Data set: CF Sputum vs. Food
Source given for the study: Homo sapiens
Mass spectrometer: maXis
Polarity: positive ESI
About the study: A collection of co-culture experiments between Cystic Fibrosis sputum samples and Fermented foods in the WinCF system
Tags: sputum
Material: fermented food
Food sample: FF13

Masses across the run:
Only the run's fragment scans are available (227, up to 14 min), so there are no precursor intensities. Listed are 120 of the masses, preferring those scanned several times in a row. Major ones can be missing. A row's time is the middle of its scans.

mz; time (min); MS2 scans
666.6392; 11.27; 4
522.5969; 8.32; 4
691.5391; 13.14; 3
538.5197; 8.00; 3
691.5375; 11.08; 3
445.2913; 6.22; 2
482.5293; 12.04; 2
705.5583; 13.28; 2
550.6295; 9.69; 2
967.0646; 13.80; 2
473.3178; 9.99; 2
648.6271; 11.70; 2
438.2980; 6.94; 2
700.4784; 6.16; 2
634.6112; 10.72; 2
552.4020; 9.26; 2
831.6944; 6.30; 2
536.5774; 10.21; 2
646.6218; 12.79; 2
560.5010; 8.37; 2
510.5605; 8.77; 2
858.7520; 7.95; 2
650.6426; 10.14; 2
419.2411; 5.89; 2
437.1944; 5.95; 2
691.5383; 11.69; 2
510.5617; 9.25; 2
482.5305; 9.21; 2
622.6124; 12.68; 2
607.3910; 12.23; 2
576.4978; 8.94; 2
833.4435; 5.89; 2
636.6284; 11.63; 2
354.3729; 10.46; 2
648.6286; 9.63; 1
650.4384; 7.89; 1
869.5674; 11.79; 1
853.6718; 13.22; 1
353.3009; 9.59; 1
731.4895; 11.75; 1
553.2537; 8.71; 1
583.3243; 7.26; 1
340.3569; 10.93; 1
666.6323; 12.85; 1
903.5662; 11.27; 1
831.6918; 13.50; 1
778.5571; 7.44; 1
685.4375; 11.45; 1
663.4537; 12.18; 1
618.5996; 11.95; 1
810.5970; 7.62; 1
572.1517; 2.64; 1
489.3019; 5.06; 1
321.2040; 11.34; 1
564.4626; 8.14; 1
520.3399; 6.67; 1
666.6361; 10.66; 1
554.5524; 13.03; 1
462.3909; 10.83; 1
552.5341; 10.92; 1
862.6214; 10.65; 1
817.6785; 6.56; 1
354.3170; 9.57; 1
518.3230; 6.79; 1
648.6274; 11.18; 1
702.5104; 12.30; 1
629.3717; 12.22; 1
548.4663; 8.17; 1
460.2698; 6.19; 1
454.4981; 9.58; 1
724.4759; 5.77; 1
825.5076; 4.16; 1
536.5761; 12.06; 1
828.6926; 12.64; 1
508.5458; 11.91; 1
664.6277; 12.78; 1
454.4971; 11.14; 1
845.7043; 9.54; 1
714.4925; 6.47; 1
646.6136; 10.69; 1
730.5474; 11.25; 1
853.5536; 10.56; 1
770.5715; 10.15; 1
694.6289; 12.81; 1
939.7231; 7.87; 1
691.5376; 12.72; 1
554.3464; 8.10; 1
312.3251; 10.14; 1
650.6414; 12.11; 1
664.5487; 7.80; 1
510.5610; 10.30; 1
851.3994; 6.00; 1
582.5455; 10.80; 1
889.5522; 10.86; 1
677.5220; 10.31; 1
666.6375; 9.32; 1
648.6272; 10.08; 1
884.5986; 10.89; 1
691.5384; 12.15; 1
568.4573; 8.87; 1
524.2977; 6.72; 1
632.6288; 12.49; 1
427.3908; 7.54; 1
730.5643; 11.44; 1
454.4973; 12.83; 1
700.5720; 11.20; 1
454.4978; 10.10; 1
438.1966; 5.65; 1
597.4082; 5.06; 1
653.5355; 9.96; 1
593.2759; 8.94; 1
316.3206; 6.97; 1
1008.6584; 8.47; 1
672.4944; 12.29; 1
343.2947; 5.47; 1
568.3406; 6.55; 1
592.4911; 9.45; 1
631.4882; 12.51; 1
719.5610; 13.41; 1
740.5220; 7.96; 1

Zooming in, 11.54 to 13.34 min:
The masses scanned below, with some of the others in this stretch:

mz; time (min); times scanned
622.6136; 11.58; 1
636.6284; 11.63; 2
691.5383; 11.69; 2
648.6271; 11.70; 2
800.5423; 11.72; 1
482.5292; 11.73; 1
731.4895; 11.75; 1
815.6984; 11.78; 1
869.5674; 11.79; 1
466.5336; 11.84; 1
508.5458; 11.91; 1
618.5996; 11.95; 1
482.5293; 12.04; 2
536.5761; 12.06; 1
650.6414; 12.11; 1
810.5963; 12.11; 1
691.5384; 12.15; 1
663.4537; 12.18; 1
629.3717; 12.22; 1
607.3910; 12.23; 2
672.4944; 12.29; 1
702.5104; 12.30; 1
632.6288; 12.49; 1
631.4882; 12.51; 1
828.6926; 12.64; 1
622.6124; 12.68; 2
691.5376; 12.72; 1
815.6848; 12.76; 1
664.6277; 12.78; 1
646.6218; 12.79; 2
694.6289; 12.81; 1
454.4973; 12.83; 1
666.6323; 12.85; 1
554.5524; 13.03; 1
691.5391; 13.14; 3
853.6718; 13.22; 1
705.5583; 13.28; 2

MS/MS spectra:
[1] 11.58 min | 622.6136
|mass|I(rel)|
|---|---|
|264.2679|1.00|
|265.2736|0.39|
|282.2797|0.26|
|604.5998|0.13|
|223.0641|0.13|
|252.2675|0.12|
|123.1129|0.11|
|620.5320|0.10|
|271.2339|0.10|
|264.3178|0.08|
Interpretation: Lipid: Cer 18:1;O2/22:0 (C40H79NO3, [M+H]+).
Peaks: 282.2797 = C18H36NO+

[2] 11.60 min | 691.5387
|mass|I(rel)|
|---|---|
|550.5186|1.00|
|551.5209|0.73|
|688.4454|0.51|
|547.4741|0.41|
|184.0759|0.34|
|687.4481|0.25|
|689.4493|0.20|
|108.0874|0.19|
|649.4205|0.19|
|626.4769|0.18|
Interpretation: Tentative composition C37H76N2O7P+.

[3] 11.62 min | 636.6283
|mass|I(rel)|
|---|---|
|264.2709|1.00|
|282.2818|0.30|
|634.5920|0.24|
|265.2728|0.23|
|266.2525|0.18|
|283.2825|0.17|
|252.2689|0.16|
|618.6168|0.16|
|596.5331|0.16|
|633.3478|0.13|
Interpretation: The fragments point to ceramide: Cer 18:1;O2/23:0, C41H81NO3, [M+H]+.
Peaks: 618.6168 = C41H80NO2+ loss of H2O | 252.2689 = C17H34N+

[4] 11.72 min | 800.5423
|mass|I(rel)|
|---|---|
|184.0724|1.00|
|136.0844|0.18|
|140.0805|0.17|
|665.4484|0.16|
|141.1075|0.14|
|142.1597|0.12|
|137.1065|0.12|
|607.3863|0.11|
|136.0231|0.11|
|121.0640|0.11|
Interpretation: Tentative composition C43H79NO10P+. Estimated probability 0.60.
Peaks: 142.1597 = C9H20N+ | 121.0640 = C8H9O+

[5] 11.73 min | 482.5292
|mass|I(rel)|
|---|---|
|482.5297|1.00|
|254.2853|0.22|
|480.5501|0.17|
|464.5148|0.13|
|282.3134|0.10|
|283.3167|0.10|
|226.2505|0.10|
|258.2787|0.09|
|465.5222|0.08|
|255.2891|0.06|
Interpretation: Tentative composition C32H68NO+. This scan alone may not settle the call.

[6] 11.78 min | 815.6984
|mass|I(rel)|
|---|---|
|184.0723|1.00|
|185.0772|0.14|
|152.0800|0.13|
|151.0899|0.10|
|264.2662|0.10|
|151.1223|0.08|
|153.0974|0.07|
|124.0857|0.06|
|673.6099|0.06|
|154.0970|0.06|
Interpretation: SM 42:1;O2, C47H95N2O6P, [M+H]+; sphingomyelin by its class-specific fragments.
Peaks: 151.1223 = C9H15N2+

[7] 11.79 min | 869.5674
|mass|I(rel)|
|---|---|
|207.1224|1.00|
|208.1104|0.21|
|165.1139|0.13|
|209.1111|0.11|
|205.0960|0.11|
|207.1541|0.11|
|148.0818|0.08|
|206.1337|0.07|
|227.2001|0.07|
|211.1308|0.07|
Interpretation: Formula: undetermined. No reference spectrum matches.

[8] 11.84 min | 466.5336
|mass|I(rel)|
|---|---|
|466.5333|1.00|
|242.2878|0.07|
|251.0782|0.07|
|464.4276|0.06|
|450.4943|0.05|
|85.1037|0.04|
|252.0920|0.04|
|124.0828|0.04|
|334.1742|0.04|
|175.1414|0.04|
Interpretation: Tentative composition C32H68N+. This scan alone may not settle the call.

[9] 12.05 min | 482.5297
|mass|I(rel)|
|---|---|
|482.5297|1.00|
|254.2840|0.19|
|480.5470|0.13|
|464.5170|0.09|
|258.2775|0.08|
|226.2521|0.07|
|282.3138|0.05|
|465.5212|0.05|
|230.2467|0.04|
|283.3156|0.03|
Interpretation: Tentative composition C32H68NO+. The call may need more than this one scan.

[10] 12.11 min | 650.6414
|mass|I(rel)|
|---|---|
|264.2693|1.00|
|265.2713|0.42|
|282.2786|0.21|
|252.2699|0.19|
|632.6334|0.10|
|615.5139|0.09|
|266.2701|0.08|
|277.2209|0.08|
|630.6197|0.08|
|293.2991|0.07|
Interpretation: Cer 18:1;O2/24:0, C42H83NO3, [M+H]+; ceramide by its class-specific fragments. Double-bond positions are not determined.
Peaks: 632.6334 = C42H82NO2+ loss of H2O | 282.2786 = C18H36NO+ | 252.2699 = C17H34N+

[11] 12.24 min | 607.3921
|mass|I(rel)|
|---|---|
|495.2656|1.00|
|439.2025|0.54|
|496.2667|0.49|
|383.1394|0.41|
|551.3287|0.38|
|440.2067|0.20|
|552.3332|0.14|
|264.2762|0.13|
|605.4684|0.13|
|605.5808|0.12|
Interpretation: Tentative composition C38H56O4P+. Estimated probability 0.73.
Peaks: 551.3287 = C34H48O4P+ loss of C4H8 | 495.2656 = C30H40O4P+ | 439.2025 = C26H32O4P+ | 383.1394 = C22H24O4P+

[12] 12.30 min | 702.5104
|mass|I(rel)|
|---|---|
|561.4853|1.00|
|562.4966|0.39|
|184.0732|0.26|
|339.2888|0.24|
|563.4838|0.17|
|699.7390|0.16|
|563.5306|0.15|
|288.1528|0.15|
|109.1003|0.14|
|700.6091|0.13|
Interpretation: The ion is best explained as C38H73NO8P+.
Peaks: 562.4966 = C32H69NO4P+ | 339.2888 = C21H39O3+

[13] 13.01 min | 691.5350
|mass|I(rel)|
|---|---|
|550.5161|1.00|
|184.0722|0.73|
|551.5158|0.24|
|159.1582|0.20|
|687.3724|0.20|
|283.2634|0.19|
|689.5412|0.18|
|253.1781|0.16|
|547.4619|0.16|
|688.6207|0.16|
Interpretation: Tentative composition C37H76N2O7P+. This scan alone may not settle the call.

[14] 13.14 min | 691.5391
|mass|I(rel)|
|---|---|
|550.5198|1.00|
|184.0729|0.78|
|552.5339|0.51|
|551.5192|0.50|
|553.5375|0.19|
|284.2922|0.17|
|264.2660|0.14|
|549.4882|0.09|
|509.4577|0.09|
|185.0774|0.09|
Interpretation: Tentative composition C37H76N2O7P+. Estimated probability 0.58.
Peaks: 552.5339 = C35H70NO3+ | 550.5198 = C35H68NO3+ | 549.4882 = C35H65O4+

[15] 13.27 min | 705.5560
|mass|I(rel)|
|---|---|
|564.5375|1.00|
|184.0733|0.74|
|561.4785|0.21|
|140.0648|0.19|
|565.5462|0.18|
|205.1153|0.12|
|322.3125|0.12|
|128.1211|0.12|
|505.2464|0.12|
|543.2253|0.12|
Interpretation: Tentative composition C38H78N2O7P+. Estimated probability 0.53.
Peaks: 564.5375 = C36H70NO3+ | 322.3125 = C21H40NO+

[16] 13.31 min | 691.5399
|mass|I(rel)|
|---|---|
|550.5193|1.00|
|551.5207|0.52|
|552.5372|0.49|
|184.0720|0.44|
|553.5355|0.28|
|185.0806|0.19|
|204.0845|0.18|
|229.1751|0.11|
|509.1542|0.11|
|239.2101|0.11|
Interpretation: Tentative composition C37H76N2O7P+. This scan alone may not settle the call. Estimated probability 0.70.
Peaks: 552.5372 = C35H70NO3+ | 550.5193 = C35H68NO3+ | 185.0806 = C9H13O4+

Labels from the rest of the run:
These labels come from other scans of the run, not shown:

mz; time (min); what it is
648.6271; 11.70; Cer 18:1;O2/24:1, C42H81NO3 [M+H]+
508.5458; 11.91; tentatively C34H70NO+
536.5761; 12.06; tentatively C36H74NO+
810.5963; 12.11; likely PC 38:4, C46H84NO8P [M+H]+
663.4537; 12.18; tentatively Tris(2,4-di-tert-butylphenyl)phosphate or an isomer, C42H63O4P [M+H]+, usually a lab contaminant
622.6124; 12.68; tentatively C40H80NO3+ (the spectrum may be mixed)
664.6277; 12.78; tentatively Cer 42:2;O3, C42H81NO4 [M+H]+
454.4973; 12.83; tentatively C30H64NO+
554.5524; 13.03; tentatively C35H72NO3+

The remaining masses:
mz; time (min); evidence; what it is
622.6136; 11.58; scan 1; Cer 18:1;O2/22:0, C40H79NO3 [M+H]+
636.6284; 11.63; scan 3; Cer 18:1;O2/23:0, C41H81NO3 [M+H]+
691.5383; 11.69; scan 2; tentatively C37H76N2O7P+
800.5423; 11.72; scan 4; tentatively C43H79NO10P+
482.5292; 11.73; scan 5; tentatively C32H68NO+
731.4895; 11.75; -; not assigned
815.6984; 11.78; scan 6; SM 42:1;O2, C47H95N2O6P [M+H]+
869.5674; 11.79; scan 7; not assigned
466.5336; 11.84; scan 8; tentatively C32H68N+
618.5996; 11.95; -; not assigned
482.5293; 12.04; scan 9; tentatively C32H68NO+
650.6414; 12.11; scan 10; Cer 18:1;O2/24:0, C42H83NO3 [M+H]+
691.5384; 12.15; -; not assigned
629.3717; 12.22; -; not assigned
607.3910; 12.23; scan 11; tentatively C38H56O4P+
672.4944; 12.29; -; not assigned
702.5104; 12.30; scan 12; C38H73NO8P+
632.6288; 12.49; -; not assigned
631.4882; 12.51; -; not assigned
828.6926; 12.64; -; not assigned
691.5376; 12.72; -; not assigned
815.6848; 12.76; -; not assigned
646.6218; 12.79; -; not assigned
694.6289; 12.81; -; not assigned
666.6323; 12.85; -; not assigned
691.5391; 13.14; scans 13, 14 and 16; tentatively C37H76N2O7P+
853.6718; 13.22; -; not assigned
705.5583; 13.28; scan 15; tentatively C38H78N2O7P+